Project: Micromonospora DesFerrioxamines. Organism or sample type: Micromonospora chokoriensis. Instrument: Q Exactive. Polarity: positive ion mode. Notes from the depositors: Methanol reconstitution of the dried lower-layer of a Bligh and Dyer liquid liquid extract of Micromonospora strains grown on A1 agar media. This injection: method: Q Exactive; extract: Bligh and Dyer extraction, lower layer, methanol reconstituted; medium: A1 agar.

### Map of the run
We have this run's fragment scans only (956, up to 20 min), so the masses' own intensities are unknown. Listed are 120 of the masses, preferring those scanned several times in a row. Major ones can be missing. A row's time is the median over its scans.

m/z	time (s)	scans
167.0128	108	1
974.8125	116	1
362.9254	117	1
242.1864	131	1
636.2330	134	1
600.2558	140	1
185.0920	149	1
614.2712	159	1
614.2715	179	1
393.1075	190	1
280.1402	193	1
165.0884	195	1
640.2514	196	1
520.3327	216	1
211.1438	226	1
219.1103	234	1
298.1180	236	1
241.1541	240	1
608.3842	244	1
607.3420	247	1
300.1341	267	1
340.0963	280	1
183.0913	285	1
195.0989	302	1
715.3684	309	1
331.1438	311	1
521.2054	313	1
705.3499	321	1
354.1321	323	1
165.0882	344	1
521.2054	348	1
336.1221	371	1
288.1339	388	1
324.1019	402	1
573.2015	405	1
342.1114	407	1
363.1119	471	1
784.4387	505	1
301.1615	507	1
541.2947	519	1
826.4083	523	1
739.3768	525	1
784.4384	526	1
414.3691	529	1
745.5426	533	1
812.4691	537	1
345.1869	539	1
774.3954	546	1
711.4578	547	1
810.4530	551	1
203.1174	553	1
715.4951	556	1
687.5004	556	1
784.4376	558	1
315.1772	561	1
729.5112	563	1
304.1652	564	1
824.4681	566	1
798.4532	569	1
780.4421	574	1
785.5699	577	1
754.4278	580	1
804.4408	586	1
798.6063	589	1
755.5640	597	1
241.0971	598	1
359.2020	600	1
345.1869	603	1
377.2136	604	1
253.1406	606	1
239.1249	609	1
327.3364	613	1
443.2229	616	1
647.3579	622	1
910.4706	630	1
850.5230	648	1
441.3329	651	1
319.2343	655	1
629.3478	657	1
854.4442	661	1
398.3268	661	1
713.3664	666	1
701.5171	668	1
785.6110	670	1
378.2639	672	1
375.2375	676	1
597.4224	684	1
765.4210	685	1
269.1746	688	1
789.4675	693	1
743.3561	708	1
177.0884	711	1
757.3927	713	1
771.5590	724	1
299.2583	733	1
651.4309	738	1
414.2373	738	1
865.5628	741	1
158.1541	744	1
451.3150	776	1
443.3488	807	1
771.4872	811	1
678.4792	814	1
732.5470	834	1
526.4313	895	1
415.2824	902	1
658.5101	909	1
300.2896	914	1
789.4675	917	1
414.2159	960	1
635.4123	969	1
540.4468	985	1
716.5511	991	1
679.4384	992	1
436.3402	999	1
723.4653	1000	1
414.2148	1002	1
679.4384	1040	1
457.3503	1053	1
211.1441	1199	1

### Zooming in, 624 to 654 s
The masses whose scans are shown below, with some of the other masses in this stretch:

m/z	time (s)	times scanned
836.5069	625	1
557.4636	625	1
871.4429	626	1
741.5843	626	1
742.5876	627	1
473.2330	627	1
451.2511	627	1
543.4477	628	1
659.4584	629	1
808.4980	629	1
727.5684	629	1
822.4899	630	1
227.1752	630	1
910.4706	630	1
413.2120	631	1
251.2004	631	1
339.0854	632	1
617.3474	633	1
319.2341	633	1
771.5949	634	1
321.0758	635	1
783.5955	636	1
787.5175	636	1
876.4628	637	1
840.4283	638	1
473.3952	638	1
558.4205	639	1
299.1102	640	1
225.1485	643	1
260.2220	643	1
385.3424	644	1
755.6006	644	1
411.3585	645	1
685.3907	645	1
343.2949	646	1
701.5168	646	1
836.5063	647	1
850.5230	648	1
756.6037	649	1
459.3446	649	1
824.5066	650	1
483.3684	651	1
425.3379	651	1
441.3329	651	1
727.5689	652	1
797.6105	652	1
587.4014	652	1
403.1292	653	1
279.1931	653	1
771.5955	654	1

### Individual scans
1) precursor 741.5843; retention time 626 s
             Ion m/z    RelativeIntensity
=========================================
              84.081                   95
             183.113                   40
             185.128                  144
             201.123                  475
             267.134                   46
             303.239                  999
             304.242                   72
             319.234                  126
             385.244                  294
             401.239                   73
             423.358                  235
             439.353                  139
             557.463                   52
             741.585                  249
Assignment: Low-mass fragments fit 84.081 C5H10N+. No confident formula. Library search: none.

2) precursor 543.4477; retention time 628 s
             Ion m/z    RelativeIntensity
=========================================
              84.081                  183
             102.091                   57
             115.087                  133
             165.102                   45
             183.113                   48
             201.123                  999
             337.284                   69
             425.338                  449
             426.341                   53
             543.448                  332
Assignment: Ion C29H59N4O5+, likely [M+H]+ of C29H58N4O5; structure open.
Peak assignments:
m/z 84.081 C5H10N+
m/z 102.091 C5H12NO+
m/z 115.087 C5H11N2O+
m/z 165.102 C9H13N2O+
m/z 183.113 C9H15N2O2+
m/z 201.123 C9H17N2O3+
m/z 337.284 C20H37N2O2+
m/z 425.338 C24H45N2O4+ (loss of C5H14N2O)
m/z 543.448 C29H59N4O5+ (precursor)
Candidates for C29H58N4O5 [M+H]+, with the chance of each:
CC(C)CCCCCCCCCCCC(=O)N(O)CCCCCNC(=O)CCC(=O)N(O)CCCCCN (in silico): 16%
CCCCCCCCCCCCCCC(=O)N(O)CCCCCNC(=O)CCC(=O)N(O)CCCCCN (in silico): 3%
not listed: 81%

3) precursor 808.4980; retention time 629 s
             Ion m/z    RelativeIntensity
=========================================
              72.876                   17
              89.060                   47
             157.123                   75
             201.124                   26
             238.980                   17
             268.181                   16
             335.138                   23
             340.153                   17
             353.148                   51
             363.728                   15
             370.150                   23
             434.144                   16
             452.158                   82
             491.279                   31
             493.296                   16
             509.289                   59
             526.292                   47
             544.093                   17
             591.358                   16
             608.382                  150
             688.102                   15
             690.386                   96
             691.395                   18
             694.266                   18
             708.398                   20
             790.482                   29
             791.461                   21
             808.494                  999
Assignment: Low-mass fragments fit 157.123 C9H17O2+, 89.060 C4H9O2+. Often a marker: 89.060 (polyethylene glycol unit); isomers are possible. No confident formula. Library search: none.

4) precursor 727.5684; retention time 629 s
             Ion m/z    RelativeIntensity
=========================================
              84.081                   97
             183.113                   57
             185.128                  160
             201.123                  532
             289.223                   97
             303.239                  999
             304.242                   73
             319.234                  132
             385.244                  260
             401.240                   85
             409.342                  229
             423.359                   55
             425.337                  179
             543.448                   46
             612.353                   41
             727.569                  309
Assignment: Low-mass fragments fit 84.081 C5H10N+. No confident formula. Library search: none.

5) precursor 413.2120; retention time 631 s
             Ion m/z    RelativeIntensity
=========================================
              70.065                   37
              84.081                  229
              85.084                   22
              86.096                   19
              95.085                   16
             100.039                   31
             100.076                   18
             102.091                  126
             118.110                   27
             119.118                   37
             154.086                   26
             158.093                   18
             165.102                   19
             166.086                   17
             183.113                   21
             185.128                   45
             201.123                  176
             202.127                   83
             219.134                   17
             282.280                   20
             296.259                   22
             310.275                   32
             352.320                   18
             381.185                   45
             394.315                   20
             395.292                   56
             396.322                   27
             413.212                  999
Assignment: Neutral losses: CH4O to 381.185. Low-mass fragments fit 166.086 C9H12NO2+, 165.102 C9H13N2O+, 158.093 C6H12N3O2+, 154.086 C8H12NO2+, 119.118 C5H15N2O+, 102.091 C5H12NO+, 100.076 C5H10NO+, 100.039 C4H6NO2+, 95.085 C7H11+, 86.096 C5H12N+, 84.081 C5H10N+, 70.065 C4H8N+. Often a marker: 84.081 (lysine or pipecolate immonium), 70.065 (proline immonium); isomers are possible. No confident formula. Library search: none.

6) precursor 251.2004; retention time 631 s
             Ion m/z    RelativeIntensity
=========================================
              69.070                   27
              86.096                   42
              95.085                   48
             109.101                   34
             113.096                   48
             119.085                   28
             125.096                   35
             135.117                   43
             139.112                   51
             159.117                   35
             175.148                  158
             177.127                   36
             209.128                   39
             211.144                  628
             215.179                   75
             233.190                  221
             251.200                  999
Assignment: Ion C16H27O2+, likely [M+H]+ of C16H26O2; structure open.

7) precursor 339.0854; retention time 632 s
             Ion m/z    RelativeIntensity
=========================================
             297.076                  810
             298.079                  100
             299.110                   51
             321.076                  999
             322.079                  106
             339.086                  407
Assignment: C19H14O6, seen as [M+H]+. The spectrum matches Rabelomycin, CC1(O)CC(=O)c2c(cc(O)c3c2C(=O)c2cccc(O)c2C3=O)C1 (MSI level 2).
Peak assignments:
m/z 297.076 C17H13O5+ (loss of C2H2O)
m/z 321.076 C19H13O5+ (loss of H2O)
m/z 339.086 C19H15O6+ (precursor)

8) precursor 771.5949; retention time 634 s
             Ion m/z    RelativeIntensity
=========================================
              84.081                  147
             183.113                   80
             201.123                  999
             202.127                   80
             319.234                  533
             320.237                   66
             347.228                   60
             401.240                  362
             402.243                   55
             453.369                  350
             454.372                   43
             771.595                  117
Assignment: Level 3: related to the [M+H]+ ion of a known compound, CCCCCCCCCCCCCC(=O)N(O)CCCCCNC(=O)CCC(=O)N(O)CCCCCNC(=O)CCC(=O)N(O)CCCCCN, with +C3H6 (+42.0470 Da). Formula C40H78N6O8, [M+H]+. Suggests C3H6 more (longer chain). The scaffold is a hypothesis.
Peak assignments:
m/z 183.113 C9H15N2O2+
m/z 201.123 C9H17N2O3+
m/z 401.240 C18H33N4O6+
m/z 453.369 C26H49N2O4+
m/z 771.595 C40H79N6O8+ (precursor)

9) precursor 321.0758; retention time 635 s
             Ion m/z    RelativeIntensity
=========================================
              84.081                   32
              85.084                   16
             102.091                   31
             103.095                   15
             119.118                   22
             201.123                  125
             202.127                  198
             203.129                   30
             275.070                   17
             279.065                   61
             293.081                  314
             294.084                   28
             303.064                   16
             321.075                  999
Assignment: Neutral losses: CO to 293.081, C2H2O to 279.065. Low-mass fragments fit 119.118 C5H15N2O+, 102.091 C5H12NO+, 84.081 C5H10N+. No confident formula. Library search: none.

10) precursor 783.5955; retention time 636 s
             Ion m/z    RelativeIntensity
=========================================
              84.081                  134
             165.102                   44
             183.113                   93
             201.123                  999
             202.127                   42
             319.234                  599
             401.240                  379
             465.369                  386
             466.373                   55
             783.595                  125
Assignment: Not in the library, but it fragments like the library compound (CCCCCCCCCCCCCC(=O)N(O)CCCCCNC(=O)CCC(=O)N(O)CCCCCNC(=O)CCC(=O)N(O)CCCCCN) offset by +54.0470 = +C4H6. That gives C41H78N6O8 ([M+H]+). The scaffold is a hypothesis.
Peak assignments:
m/z 165.102 C9H13N2O+
m/z 183.113 C9H15N2O2+
m/z 201.123 C9H17N2O3+
m/z 401.240 C18H33N4O6+
m/z 465.369 C27H49N2O4+
m/z 783.595 C41H79N6O8+ (precursor)

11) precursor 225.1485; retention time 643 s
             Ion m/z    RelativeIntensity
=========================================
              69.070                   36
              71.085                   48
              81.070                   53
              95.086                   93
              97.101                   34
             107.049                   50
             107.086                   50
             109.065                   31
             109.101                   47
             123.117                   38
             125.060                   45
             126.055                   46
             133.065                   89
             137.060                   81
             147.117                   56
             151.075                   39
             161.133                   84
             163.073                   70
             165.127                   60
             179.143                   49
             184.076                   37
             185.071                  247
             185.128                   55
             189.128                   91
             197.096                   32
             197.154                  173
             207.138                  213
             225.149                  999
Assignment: Ion C13H21O3+, likely [M+H]+ of C13H20O3; structure open.
Peak assignments:
m/z 69.070 C5H9+ (loss of C8H12O3)
m/z 71.085 C5H11+ (loss of C8H10O3)
m/z 81.070 C6H9+ (loss of C7H12O3)
m/z 95.086 C7H11+ (loss of C6H10O3)
m/z 97.101 C7H13+ (loss of C6H8O3)
m/z 107.049 C7H7O+ (loss of C6H14O2)
m/z 107.086 C8H11+ (loss of C5H10O3)
m/z 109.065 C7H9O+ (loss of C6H12O2)
m/z 109.101 C8H13+ (loss of C5H8O3)
m/z 123.117 C9H15+ (loss of C4H6O3)
m/z 125.060 C7H9O2+ (loss of C6H12O)
m/z 137.060 C8H9O2+ (loss of C5H12O)
m/z 147.117 C11H15+ (loss of C2H6O3)
m/z 151.075 C9H11O2+ (loss of C4H10O)
m/z 161.133 C12H17+ (loss of CH2O2 + H2O)
m/z 165.127 C11H17O+ (loss of C2H4O2)
m/z 179.143 C12H19O+ (loss of CH2O2)
m/z 189.128 C13H17O+ (loss of 2 H2O)
m/z 197.154 C12H21O2+ (loss of CO)
m/z 207.138 C13H19O2+ (loss of H2O)
m/z 225.149 C13H21O3+ (precursor)

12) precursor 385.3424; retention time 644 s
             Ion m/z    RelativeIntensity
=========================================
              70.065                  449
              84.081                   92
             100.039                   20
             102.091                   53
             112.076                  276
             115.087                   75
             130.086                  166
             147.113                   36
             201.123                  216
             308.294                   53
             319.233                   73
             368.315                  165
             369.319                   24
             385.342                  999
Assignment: The ion is C22H45N2O3+.
Peak assignments:
m/z 70.065 C4H8N+
m/z 84.081 C5H10N+
m/z 100.039 C4H6NO2+
m/z 102.091 C5H12NO+
m/z 112.076 C6H10NO+
m/z 115.087 C5H11N2O+
m/z 130.086 C6H12NO2+
m/z 147.113 C6H15N2O2+
m/z 201.123 C9H17N2O3+ (loss of C13H28)
m/z 308.294 C20H38NO+ (loss of C2H7NO2)
m/z 368.315 C22H42NO3+ (loss of NH3)
m/z 385.342 C22H45N2O3+ (precursor)

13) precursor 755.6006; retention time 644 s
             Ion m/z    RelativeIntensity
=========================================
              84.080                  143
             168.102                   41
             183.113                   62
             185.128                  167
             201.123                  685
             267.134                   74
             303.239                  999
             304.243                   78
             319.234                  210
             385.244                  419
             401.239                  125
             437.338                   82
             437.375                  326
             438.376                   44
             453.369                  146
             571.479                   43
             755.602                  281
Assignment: Low-mass fragments fit 84.080 C5H10N+. No confident formula. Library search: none.

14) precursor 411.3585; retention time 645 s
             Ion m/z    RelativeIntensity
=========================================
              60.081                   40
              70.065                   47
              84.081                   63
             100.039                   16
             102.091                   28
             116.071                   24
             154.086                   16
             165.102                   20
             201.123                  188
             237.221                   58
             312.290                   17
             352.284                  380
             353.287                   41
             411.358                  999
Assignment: Tentative composition C24H47N2O3+.
Peak assignments:
m/z 60.081 C3H10N+
m/z 70.065 C4H8N+
m/z 84.081 C5H10N+
m/z 100.039 C4H6NO2+
m/z 102.091 C5H12NO+
m/z 116.071 C5H10NO2+
m/z 154.086 C8H12NO2+
m/z 165.102 C9H13N2O+
m/z 201.123 C9H17N2O3+
m/z 237.221 C16H29O+ (loss of C8H18N2O2)
m/z 312.290 C19H38NO2+ (loss of C5H9NO)
m/z 352.284 C21H38NO3+ (loss of C3H9N)
m/z 411.358 C24H47N2O3+ (precursor)

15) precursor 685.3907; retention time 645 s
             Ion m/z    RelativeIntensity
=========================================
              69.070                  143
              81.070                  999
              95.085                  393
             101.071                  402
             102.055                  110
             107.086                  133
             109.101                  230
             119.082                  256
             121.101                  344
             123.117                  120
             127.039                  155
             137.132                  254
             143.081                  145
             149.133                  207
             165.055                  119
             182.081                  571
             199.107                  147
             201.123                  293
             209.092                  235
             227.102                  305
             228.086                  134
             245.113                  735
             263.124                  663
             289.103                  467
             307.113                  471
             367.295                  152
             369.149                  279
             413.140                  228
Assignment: Low-mass fragments fit 149.133 C11H17+, 143.081 C6H11N2O2+, 137.132 C10H17+, 127.039 C6H7O3+, 123.117 C9H15+, 121.101 C9H13+, 119.082 C4H11N2O2+, 109.101 C8H13+, 107.086 C8H11+, 102.055 C4H8NO2+, 101.071 C4H9N2O+, 95.085 C7H11+, 81.070 C6H9+, 69.070 C5H9+. Candidate ion formulas, none certain: C34H57N2O12+ 0.20. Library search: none.

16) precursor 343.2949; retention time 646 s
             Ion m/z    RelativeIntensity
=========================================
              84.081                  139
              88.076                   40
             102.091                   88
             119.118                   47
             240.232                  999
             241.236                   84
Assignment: The ion is C19H39N2O3+.
Peak assignments:
m/z 84.081 C5H10N+
m/z 88.076 C4H10NO+
m/z 102.091 C5H12NO+
m/z 119.118 C5H15N2O+
m/z 240.232 C15H30NO+ (loss of C4H9NO2)

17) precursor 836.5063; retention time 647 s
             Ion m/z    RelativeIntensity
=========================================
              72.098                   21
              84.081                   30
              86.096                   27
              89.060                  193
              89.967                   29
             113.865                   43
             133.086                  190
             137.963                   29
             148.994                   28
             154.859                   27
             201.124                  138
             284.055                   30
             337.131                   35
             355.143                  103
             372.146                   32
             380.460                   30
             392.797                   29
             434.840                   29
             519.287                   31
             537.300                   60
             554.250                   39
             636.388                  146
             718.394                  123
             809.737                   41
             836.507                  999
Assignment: Low-mass fragments fit 133.086 C6H13O3+, 89.060 C4H9O2+, 86.096 C5H12N+, 84.081 C5H10N+. Often a marker: 133.086 (polyethylene glycol unit), 89.060 (polyethylene glycol unit), 84.081 (lysine or pipecolate immonium); isomers are possible. No confident formula. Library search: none.

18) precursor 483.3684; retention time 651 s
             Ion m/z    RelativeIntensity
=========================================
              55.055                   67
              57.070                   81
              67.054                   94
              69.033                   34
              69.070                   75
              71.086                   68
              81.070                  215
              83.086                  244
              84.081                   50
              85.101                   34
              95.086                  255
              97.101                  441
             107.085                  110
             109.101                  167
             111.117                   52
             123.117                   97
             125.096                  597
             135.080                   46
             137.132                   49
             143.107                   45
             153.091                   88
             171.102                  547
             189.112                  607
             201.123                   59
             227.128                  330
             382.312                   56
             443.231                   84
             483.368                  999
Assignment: Candidate ion formulas, none certain: C28H51O6+ 0.75. If right, neutral C28H50O6, [M+H]+. If C28H51O6+: fragment formulas: 227.128 C12H19O4+, 189.112 C9H17O4+, 171.102 C9H15O3+, 153.091 C9H13O2+, 143.107 C8H15O2+, 137.132 C10H17+, 135.080 C9H11O+, 125.096 C8H13O+, 123.117 C9H15+, 111.117 C8H15+, 109.101 C8H13+, 107.085 C8H11+, 97.101 C7H13+, 95.086 C7H11+, 85.101 C6H13+, 83.086 C6H11+, 81.070 C6H9+, 71.086 C5H11+, 69.070 C5H9+, 69.033 C4H5O+, 67.054 C5H7+, 57.070 C4H9+, 55.055 C4H7+. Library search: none.

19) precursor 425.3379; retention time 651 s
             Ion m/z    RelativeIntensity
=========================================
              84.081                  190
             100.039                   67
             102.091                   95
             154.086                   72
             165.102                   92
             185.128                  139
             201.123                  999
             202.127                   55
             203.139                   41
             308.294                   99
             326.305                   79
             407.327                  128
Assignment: Tentative composition C24H45N2O4+.
Peak assignments:
m/z 84.081 C5H10N+
m/z 100.039 C4H6NO2+
m/z 102.091 C5H12NO+
m/z 154.086 C8H12NO2+
m/z 165.102 C9H13N2O+
m/z 185.128 C9H17N2O2+
m/z 201.123 C9H17N2O3+
m/z 203.139 C9H19N2O3+
m/z 308.294 C20H38NO+ (loss of C4H7NO3)
m/z 326.305 C20H40NO2+ (loss of C4H5NO2)
m/z 407.327 C24H43N2O3+ (loss of H2O)

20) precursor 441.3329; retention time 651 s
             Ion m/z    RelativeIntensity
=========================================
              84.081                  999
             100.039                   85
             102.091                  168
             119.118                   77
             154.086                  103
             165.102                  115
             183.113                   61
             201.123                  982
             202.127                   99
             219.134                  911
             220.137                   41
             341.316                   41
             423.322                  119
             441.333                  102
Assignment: Precursor ion composition C24H45N2O5+; no structure assigned.
Peak assignments:
m/z 84.081 C5H10N+
m/z 100.039 C4H6NO2+
m/z 102.091 C5H12NO+
m/z 119.118 C5H15N2O+
m/z 154.086 C8H12NO2+
m/z 165.102 C9H13N2O+
m/z 183.113 C9H15N2O2+
m/z 201.123 C9H17N2O3+
m/z 219.134 C9H19N2O4+
m/z 341.316 C20H41N2O2+ (loss of C4H4O3)
m/z 423.322 C24H43N2O4+ (loss of H2O)
m/z 441.333 C24H45N2O5+ (precursor)

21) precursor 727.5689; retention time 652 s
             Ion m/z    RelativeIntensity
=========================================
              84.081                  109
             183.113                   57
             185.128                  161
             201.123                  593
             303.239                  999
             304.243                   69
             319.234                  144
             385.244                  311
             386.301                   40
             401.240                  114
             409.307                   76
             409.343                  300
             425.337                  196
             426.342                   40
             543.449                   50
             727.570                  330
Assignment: Low-mass fragments fit 84.081 C5H10N+. No confident formula. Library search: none.

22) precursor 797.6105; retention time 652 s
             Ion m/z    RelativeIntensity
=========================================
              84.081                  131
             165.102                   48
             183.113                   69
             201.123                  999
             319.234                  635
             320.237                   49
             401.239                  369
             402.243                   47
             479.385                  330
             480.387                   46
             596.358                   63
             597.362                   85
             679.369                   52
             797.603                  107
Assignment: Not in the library, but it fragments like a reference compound (CCCCCCCCCCCCCC(=O)N(O)CCCCCNC(=O)CCC(=O)N(O)CCCCCNC(=O)CCC(=O)N(O)CCCCCN) offset by +68.0626 = +C5H8. Formula C42H80N6O8, [M+H]+. The link is tentative.
Peak assignments:
m/z 165.102 C9H13N2O+
m/z 183.113 C9H15N2O2+
m/z 201.123 C9H17N2O3+
m/z 401.239 C18H33N4O6+
m/z 479.385 C28H51N2O4+
m/z 797.603 C42H81N6O8+ (precursor)

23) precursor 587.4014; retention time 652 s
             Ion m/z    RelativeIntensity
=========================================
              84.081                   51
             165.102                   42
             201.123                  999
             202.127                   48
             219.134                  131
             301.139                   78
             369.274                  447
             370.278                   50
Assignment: [M+H]+ of C29H54N4O8; a weak lead is CC(C)CCCCCCCC(=O)N(O)CCCCCNC(=O)CCC(=O)N(O)CCCCCNC(=O)CCC(=O)O or something close to it. Class: Fatty Acyls.
Peak assignments:
m/z 84.081 C5H10N+
m/z 165.102 C9H13N2O+
m/z 201.123 C9H17N2O3+
m/z 219.134 C9H19N2O4+
m/z 301.139 C13H21N2O6+
m/z 369.274 C20H37N2O4+

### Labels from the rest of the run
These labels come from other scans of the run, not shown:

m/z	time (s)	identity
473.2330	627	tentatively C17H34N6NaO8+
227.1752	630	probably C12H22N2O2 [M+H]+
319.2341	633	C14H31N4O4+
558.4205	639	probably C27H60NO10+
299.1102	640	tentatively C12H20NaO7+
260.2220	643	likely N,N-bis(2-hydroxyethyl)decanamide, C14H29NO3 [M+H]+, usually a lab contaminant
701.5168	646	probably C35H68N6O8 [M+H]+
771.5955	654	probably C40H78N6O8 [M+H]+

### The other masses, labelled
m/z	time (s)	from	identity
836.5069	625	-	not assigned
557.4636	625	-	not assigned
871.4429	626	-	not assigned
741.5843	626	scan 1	not assigned
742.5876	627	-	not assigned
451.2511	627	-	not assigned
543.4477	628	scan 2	probably C29H58N4O5 [M+H]+
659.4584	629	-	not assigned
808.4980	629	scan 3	not assigned
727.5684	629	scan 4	not assigned
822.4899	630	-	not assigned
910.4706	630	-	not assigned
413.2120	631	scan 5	not assigned
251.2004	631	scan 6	probably C16H26O2 [M+H]+
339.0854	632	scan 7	putatively Rabelomycin, C19H14O6 [M+H]+
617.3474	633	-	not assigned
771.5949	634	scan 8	probably C40H78N6O8 [M+H]+
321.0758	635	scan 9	not assigned
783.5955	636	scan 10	probably C41H78N6O8 [M+H]+
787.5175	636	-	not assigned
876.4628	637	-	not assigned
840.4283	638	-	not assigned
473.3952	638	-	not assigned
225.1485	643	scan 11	probably C13H20O3 [M+H]+
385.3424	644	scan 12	C22H45N2O3+
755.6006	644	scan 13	not assigned
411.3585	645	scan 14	tentatively C24H47N2O3+
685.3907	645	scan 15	not assigned
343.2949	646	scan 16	C19H39N2O3+
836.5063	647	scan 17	not assigned
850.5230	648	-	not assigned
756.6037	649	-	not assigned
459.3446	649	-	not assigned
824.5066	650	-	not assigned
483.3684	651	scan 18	not assigned
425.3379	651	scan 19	tentatively C24H45N2O4+
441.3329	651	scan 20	C24H45N2O5+
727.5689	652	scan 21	not assigned
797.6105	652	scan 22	probably C42H80N6O8 [M+H]+
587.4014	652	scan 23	tentatively CC(C)CCCCCCCC(=O)N(O)CCCCCNC(=O)CCC(=O)N(O)CCCCCNC(=O)CCC(=O)O or an isomer, C29H54N4O8 [M+H]+
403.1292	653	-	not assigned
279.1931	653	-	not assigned